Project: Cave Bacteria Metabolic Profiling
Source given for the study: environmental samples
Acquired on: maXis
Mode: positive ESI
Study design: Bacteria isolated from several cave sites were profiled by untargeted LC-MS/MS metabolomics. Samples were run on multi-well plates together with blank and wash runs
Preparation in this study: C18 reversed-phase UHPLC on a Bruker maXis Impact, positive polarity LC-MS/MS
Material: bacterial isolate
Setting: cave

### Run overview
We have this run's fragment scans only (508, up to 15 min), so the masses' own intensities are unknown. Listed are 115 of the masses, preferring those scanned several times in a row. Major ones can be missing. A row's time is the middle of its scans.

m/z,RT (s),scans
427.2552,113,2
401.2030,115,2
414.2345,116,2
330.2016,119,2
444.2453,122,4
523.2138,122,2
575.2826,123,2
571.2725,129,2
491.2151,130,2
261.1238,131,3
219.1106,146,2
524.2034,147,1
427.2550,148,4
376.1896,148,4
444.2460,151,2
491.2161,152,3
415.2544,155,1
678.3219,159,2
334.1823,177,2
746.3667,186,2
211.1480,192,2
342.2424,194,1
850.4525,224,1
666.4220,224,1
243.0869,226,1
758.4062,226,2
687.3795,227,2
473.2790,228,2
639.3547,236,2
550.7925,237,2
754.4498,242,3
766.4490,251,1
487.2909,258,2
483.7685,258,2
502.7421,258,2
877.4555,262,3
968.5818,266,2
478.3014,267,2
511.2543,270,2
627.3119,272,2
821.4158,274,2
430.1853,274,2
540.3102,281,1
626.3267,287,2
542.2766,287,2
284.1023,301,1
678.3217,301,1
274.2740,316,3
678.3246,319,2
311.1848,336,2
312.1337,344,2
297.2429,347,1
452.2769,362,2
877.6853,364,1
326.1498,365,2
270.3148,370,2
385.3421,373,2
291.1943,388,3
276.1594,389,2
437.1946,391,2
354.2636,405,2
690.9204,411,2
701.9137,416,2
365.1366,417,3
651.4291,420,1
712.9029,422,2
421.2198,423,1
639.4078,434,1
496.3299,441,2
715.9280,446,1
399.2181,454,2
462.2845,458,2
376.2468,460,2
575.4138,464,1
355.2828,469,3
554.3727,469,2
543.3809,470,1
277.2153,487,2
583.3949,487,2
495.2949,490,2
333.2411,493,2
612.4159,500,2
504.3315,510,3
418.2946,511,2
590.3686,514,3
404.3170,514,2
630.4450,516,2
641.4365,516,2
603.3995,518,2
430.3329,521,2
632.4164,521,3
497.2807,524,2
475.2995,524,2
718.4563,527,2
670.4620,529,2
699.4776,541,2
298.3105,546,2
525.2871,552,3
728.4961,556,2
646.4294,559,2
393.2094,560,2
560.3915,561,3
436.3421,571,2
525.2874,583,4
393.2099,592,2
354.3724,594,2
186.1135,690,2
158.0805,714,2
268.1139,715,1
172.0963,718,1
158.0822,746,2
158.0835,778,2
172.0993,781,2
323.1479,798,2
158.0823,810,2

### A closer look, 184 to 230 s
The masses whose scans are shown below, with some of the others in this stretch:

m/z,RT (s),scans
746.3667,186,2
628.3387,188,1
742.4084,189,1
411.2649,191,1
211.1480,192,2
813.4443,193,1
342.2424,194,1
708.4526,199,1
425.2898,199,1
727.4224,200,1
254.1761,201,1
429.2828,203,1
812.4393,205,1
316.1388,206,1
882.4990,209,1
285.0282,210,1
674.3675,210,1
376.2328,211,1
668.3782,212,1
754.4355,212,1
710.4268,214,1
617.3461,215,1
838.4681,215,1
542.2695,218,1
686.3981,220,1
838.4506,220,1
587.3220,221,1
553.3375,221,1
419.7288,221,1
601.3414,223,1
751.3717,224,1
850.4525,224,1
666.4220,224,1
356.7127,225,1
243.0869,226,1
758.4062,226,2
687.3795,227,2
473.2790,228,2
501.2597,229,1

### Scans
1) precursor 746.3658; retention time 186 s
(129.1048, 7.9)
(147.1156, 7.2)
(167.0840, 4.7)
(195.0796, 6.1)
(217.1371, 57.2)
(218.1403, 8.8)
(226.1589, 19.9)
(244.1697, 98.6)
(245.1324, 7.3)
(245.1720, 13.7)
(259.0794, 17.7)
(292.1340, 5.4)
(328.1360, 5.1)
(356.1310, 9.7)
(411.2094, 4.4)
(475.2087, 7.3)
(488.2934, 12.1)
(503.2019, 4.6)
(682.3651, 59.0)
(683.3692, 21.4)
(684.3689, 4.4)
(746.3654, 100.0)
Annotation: Not annotated.

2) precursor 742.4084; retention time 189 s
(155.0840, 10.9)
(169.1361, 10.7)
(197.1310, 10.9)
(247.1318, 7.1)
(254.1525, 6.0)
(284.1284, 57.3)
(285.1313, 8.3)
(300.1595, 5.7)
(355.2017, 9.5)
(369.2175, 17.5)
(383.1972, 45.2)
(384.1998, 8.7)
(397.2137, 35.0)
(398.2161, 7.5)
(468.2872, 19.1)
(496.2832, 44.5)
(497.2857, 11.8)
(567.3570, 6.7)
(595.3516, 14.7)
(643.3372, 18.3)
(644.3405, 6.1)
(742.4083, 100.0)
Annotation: [M+H]+ of C33H55N7O12; a weak lead is CCC(C)C(NC(=O)C(CCC(=O)O)NC(=O)CNC(=O)C1CCCN1C(=O)C(N)C(C)C)C(=O)NC(C(=O)NC(CCC(=O)O)C(=O)O)C(C)C or something close to it. Estimated probability 0.62.
Peak assignments:
155.0840 C12H11+
197.1310 C15H17+

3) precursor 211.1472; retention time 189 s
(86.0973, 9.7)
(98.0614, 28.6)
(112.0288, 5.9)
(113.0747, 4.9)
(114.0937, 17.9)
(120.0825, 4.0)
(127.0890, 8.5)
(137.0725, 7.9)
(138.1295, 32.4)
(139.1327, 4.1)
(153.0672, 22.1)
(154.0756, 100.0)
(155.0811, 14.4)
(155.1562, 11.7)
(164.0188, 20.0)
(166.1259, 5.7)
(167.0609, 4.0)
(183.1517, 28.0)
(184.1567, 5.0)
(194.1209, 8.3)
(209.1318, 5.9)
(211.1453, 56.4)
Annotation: Precursor loses CO to 183.1517. Fragments with one fitting formula: 155.1562 C9H19N2+, 138.1295 C9H16N+, 86.0973 C5H12N+.

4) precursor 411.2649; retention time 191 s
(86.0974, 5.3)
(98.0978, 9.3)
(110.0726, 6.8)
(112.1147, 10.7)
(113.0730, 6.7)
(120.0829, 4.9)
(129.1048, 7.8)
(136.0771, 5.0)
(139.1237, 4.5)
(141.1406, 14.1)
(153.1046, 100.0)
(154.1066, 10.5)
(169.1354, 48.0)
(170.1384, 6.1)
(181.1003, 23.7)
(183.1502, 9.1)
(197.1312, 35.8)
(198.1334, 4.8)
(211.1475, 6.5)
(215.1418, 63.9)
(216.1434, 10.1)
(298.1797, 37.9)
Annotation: Ion formula probably C20H35N4O5+. Estimated probability 0.77.
Peak assignments:
86.0974 C5H12N+
98.0978 C6H12N+
136.0771 C8H10NO+
139.1237 C8H15N2+
141.1406 C8H17N2+
169.1354 C9H17N2O+
181.1003 C14H13+
183.1502 C10H19N2O+
197.1312 C15H17+
211.1475 C16H19+

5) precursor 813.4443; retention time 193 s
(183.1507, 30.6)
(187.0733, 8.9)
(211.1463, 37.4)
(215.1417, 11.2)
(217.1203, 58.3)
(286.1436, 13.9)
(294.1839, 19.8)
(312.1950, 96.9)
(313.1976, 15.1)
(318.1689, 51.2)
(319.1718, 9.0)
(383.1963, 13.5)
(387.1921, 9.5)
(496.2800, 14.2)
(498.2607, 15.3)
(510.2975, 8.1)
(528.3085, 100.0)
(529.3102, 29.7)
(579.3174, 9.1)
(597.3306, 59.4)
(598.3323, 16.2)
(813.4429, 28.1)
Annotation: Likely formula C36H60N8O13 ([M+H]+, ion C36H61N8O13+). Estimated probability 0.81.
Peak assignments:
183.1507 C10H19N2O+
813.4429 precursor

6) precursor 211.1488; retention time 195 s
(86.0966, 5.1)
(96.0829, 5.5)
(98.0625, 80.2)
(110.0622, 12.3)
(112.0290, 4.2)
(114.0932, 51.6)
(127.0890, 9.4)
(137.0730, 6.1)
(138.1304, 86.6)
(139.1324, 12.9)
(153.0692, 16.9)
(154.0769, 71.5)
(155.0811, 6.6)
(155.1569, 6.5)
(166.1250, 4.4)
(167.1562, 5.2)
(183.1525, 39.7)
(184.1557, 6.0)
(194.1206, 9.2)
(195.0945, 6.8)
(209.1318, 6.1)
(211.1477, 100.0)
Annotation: Precursor loses CO to 183.1525.

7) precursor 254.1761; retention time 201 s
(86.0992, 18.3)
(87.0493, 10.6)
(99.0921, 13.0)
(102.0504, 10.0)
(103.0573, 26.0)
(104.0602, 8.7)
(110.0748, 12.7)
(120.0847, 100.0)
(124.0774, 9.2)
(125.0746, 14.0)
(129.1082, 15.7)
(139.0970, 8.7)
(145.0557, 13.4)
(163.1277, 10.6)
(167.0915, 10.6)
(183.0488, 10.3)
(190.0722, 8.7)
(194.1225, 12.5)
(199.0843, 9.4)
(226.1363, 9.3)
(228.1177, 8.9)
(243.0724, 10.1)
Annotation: Fragments with one fitting formula: 124.0774 C7H10NO+.

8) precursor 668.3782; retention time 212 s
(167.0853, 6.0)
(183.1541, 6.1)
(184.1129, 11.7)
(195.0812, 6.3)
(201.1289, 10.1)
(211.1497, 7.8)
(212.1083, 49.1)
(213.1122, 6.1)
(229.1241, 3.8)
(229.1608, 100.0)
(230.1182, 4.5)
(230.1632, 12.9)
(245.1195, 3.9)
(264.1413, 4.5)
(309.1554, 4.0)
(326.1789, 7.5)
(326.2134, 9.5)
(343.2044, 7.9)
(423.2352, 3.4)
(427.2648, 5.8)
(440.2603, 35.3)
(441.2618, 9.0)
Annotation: Formula candidates: C36H55NNaO9+, score 0.08.

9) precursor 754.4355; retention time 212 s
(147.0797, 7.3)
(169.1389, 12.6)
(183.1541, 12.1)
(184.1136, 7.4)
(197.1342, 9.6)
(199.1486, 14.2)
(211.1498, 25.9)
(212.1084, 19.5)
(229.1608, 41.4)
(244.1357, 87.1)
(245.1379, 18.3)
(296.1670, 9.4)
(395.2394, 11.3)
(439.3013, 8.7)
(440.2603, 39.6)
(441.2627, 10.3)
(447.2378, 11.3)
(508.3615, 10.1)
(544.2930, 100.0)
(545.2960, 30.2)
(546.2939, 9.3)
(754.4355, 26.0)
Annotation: Formula candidates: C39H64NO13+, score 0.33.

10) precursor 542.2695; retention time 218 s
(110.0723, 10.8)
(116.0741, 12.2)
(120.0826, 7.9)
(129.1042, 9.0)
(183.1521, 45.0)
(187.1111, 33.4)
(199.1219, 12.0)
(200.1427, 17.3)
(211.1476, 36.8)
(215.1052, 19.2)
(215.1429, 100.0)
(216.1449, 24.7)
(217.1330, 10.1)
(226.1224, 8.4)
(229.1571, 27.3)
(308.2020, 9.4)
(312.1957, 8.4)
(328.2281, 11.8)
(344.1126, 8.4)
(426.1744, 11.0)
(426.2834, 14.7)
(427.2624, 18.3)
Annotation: Fragments with one fitting formula: 129.1042 C6H13N2O+.

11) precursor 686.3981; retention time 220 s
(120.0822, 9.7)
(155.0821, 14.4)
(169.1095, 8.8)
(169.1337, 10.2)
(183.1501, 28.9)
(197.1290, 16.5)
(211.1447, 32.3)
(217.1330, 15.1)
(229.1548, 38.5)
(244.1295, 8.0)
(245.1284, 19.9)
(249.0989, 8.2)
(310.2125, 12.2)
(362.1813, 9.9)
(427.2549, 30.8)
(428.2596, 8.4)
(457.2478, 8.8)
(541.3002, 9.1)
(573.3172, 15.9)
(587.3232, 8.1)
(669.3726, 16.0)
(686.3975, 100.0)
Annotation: [M+H]+ of C33H51N9O7; a weak lead is CCC(C)C(NC(=O)C1CCCN1C(=O)C(Cc1ccccc1)NC(=O)C1CCCN1C(=O)CNC(=O)C(N)CCCNC(=N)N)C(=O)O or something close to it. Estimated probability 0.62. Likely class: Polypeptides. This scan alone may not settle the call.
Peak assignments:
120.0822 C8H10N+
155.0821 C7H11N2O2+
169.1095 C7H13N4O+
169.1337 C9H17N2O+
183.1501 C10H19N2O+
197.1290 C10H17N2O2+
211.1447 C11H19N2O2+
217.1330 C13H17N2O+
587.3232 C29H43N6O7+ loss of C4H9N3
669.3726 C33H49N8O7+ loss of NH3
686.3975 precursor

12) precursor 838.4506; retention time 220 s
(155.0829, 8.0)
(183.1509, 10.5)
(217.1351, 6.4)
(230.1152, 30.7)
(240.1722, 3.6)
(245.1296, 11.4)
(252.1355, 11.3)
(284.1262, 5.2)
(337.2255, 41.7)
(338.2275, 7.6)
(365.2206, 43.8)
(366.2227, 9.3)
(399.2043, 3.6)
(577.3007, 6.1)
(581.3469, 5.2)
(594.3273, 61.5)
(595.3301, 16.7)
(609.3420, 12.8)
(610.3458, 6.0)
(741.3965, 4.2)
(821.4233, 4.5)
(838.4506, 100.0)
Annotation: [M+H]+ of C41H59N9O10; a weak lead is CCC(C)C(NC(=O)C1CCCN1C(=O)CNC(=O)C1CCCN1C(=O)C(Cc1ccccc1)NC(=O)C1CCCN1)C(=O)N1CCCC1C(=O)NC(CC(N)=O)C(=O)O or something close to it. Estimated probability 0.52. Likely class: Peptidomimetics.
Peak assignments:
155.0829 C7H11N2O2+
183.1509 C10H19N2O+
217.1351 C13H17N2O+
741.3965 C36H53N8O9+ loss of C5H7NO
821.4233 C41H57N8O10+ loss of NH3
838.4506 precursor

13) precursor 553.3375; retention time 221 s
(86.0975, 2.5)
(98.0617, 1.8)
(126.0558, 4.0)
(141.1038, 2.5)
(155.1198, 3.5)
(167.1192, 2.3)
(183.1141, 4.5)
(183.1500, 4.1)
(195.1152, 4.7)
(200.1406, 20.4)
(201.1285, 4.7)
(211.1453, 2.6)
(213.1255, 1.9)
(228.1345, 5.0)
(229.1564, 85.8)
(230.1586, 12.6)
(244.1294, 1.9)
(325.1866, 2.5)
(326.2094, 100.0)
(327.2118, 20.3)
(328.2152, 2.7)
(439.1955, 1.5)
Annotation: [M+H]+ of C26H44N6O7; a weak lead is CCC(C)C(NC(=O)C(N)CC(N)=O)C(=O)N1CCCC1C(=O)N1CCCC1C(=O)NC(CC(C)C)C(=O)O or something close to it. Estimated probability 0.52. Likely class: Polypeptides. This scan alone may not settle the call.
Peak assignments:
126.0558 C6H8NO2+
183.1141 C9H15N2O2+
183.1500 C10H19N2O+
200.1406 C9H18N3O2+
201.1285 C14H17O+
228.1345 C10H18N3O3+
Chance of each structure for C26H44N6O7 [M+H]+:
CCC(C)C(NC(=O)C(N)CC(N)=O)C(=O)N1CCCC1C(=O)N1CCCC1C(=O)NC(CC(C)C)C(=O)O: 28%
CCC(C)C(NC(=O)C1CCCN1C(=O)C1CCCN1C(=O)C(NC(=O)C(N)CC(N)=O)C(C)CC)C(=O)O (in silico): 8%
other: 64%

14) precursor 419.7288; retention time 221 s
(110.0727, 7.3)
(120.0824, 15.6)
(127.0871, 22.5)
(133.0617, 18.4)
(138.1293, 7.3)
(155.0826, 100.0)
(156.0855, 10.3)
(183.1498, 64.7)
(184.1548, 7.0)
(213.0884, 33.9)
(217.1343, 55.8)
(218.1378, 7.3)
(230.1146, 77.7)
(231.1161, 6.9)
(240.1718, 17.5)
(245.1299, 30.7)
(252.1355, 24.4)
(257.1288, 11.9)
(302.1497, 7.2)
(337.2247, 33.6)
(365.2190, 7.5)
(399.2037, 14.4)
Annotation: Fragments with one fitting formula: 138.1293 C9H16N+.

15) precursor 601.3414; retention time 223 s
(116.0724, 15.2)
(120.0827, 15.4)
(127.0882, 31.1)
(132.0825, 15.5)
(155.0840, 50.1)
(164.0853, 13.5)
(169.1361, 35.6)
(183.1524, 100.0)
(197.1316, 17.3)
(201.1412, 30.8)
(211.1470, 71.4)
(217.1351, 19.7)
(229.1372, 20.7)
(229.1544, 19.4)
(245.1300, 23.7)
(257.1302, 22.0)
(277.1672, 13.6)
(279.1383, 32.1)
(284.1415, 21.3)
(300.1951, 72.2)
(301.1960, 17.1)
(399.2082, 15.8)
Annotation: Likely formula C30H44N6O7 ([M+H]+, ion C30H45N6O7+). Estimated probability 0.97. Likely class: Polypeptides.
Peak assignments:
116.0724 C5H10NO2+
120.0827 C8H10N+
127.0882 C6H11N2O+
132.0825 C9H10N+
155.0840 C12H11+
197.1316 C15H17+
211.1470 C16H19+
217.1351 C13H17N2O+
229.1544 C11H21N2O3+
399.2082 C19H31N2O7+

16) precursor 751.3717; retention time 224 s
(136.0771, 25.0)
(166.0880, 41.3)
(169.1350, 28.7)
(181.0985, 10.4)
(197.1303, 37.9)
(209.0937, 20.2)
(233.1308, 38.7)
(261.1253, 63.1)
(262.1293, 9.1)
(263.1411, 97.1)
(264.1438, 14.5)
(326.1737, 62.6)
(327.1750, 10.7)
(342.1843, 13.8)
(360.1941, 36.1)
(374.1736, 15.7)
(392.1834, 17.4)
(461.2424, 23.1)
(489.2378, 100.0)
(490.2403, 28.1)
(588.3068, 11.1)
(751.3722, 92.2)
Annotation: [M+H]+ of C38H50N6O10; probably CC(C)C(NC(=O)C1CCCN1C(=O)C(N)Cc1ccc(O)cc1)C(=O)NC(CCC(=O)O)C(=O)N1CCCC1C(=O)NC(Cc1ccccc1)C(=O)O or a near isomer. Estimated probability 0.75.
Peak assignments:
136.0771 C8H10NO+
166.0880 C9H12NO2+
169.1350 C9H17N2O+
181.0985 C9H13N2O2+
209.0937 C10H13N2O3+
751.3722 precursor

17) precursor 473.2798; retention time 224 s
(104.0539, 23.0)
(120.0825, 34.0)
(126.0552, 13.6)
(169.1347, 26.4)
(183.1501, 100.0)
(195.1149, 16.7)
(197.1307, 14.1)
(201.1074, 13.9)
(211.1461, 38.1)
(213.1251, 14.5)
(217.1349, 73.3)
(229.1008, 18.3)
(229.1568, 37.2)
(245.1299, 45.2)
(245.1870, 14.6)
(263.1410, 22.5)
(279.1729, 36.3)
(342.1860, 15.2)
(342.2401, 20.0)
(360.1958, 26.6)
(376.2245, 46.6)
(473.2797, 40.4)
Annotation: Formula candidates: C30H37N2O3+, score 0.26.

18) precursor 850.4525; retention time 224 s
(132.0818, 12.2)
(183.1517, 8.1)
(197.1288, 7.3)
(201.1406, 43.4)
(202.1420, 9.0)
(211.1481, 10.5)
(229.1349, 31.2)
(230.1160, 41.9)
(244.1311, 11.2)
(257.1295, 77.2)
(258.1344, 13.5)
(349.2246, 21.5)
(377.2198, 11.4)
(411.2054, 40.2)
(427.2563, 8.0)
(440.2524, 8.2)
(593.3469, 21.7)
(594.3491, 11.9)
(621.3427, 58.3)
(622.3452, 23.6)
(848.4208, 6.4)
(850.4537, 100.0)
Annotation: Ion formula probably C42H60N9O10+. Estimated probability 0.59.
Peak assignments:
132.0818 C9H10N+
197.1288 C10H17N2O2+
201.1406 C13H17N2+
211.1481 C16H19+
850.4537 precursor

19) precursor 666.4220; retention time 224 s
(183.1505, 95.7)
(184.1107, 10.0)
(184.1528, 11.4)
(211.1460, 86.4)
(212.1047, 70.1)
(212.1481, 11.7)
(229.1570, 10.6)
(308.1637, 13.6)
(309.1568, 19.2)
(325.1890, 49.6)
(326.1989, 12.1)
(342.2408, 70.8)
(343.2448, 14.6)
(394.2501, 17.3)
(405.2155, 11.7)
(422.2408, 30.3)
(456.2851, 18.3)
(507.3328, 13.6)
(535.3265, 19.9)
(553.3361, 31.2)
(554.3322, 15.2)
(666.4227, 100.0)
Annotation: Ion formula probably C32H56N7O8+. This scan alone may not settle the call. Estimated probability 0.67.
Peak assignments:
183.1505 C10H19N2O+
184.1107 C13H14N+
405.2155 C20H29N4O5+
666.4227 precursor

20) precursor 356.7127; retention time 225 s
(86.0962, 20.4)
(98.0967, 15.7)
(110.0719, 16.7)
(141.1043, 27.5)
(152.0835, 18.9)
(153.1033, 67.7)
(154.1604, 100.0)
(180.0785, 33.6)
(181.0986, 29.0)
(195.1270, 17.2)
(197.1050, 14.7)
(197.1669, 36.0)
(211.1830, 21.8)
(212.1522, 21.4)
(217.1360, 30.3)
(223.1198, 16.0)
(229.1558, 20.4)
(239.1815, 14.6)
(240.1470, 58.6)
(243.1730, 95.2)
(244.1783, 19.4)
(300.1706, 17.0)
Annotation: Fragments with one fitting formula: 154.1604 C10H20N+, 98.0967 C6H12N+, 86.0962 C5H12N+.

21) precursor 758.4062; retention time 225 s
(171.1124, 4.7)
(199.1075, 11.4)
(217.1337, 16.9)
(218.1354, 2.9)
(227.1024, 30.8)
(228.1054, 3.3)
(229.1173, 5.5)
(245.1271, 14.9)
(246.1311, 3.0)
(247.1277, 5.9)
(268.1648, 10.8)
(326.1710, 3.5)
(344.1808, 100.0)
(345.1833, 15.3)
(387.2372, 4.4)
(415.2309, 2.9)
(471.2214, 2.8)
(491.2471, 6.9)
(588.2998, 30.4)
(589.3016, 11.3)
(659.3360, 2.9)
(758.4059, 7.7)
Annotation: Likely formula C37H55N7O10 ([M+H]+, ion C37H56N7O10+). Estimated probability 0.88. Likely class: Carboxylic acids and derivatives.
Peak assignments:
171.1124 C8H15N2O2+
199.1075 C9H15N2O3+
217.1337 C13H17N2O+
Chance of each structure for C37H55N7O10 [M+H]+:
CC(NC(=O)C(N)C(C)C)C(=O)N1CCCC1C(=O)NC(Cc1ccccc1)C(=O)N1CCCC1C(=O)NC(CCC(=O)O)C(=O)NC(C(=O)O)C(C)C (in silico): 22%
other: 78%

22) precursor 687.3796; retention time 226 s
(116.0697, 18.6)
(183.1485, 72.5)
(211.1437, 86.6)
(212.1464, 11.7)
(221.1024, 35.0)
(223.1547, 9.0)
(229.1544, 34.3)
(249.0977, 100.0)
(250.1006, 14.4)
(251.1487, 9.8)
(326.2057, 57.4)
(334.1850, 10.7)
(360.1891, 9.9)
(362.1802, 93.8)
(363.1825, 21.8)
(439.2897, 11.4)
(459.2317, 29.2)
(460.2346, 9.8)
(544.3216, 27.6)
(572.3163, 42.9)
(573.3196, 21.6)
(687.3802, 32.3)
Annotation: Likely formula C33H50N8O8 ([M+H]+, ion C33H51N8O8+). Estimated probability 0.94. Likely class: Polypeptides.
Peak assignments:
183.1485 C10H19N2O+
687.3802 precursor
Chance of each structure for C33H50N8O8 [M+H]+:
CC(C)CC(NC(=O)C1CCCN1C(=O)C(CC(C)C)NC(=O)C(Cc1cnc[nH]1)NC(=O)C1CCC(=O)N1)C(=O)N1CCCC1C(=O)O (in silico): 7%
CCC(C)C(NC(=O)C1CCCN1C(=O)C(CC(C)C)NC(=O)C(Cc1cnc[nH]1)NC(=O)C1CCC(=O)N1)C(=O)N1CCCC1C(=O)O (in silico): 5%
other: 88%

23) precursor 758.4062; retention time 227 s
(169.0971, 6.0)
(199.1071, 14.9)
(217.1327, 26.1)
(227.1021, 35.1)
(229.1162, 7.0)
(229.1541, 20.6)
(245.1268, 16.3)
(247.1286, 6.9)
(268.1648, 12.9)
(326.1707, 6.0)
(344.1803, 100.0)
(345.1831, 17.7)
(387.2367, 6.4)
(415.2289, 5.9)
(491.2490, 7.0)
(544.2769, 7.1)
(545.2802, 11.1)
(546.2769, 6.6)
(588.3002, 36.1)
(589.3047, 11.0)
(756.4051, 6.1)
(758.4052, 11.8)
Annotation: Likely formula C37H55N7O10 ([M+H]+, ion C37H56N7O10+). Estimated probability 0.85. Likely class: Carboxylic acids and derivatives.
Peak assignments:
169.0971 C8H13N2O2+
199.1071 C9H15N2O3+
217.1327 C13H17N2O+
229.1541 C11H21N2O3+
758.4052 precursor
Chance of each structure for C37H55N7O10 [M+H]+:
CC(NC(=O)C(N)C(C)C)C(=O)N1CCCC1C(=O)NC(Cc1ccccc1)C(=O)N1CCCC1C(=O)NC(CCC(=O)O)C(=O)NC(C(=O)O)C(C)C (in silico): 22%
other: 78%

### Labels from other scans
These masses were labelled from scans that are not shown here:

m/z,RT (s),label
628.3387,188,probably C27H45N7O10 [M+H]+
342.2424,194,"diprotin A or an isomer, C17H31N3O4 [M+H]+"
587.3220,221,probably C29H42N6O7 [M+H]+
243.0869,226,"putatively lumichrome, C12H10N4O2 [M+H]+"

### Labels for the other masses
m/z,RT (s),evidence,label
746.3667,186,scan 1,unlabelled
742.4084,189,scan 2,"tentatively CCC(C)C(NC(=O)C(CCC(=O)O)NC(=O)CNC(=O)C1CCCN1C(=O)C(N)C(C)C)C(=O)NC(C(=O)NC(CCC(=O)O)C(=O)O)C(C)C or an isomer, C33H55N7O12 [M+H]+"
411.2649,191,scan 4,tentatively C20H35N4O5+
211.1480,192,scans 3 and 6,unlabelled
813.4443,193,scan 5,probably C36H60N8O13 [M+H]+
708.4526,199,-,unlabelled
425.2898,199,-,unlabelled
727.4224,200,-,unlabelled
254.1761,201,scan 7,unlabelled
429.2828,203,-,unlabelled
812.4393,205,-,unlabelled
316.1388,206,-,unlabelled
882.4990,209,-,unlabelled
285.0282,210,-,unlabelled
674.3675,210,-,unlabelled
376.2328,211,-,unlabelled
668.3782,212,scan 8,unlabelled
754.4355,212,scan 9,unlabelled
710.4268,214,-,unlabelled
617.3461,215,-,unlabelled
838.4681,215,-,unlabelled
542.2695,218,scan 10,unlabelled
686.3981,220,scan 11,"tentatively CCC(C)C(NC(=O)C1CCCN1C(=O)C(Cc1ccccc1)NC(=O)C1CCCN1C(=O)CNC(=O)C(N)CCCNC(=N)N)C(=O)O or an isomer, C33H51N9O7 [M+H]+"
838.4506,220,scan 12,"tentatively CCC(C)C(NC(=O)C1CCCN1C(=O)CNC(=O)C1CCCN1C(=O)C(Cc1ccccc1)NC(=O)C1CCCN1)C(=O)N1CCCC1C(=O)NC(CC(N)=O)C(=O)O or an isomer, C41H59N9O10 [M+H]+"
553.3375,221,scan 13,"tentatively CCC(C)C(NC(=O)C(N)CC(N)=O)C(=O)N1CCCC1C(=O)N1CCCC1C(=O)NC(CC(C)C)C(=O)O or an isomer, C26H44N6O7 [M+H]+"
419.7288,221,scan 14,unlabelled
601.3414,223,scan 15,probably C30H44N6O7 [M+H]+
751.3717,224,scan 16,"likely CC(C)C(NC(=O)C1CCCN1C(=O)C(N)Cc1ccc(O)cc1)C(=O)NC(CCC(=O)O)C(=O)N1CCCC1C(=O)NC(Cc1ccccc1)C(=O)O or an isomer, C38H50N6O10 [M+H]+"
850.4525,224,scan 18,tentatively C42H60N9O10+
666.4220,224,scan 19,tentatively C32H56N7O8+
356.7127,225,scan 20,unlabelled
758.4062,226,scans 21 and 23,probably C37H55N7O10 [M+H]+
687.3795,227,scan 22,probably C33H50N8O8 [M+H]+
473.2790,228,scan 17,unlabelled
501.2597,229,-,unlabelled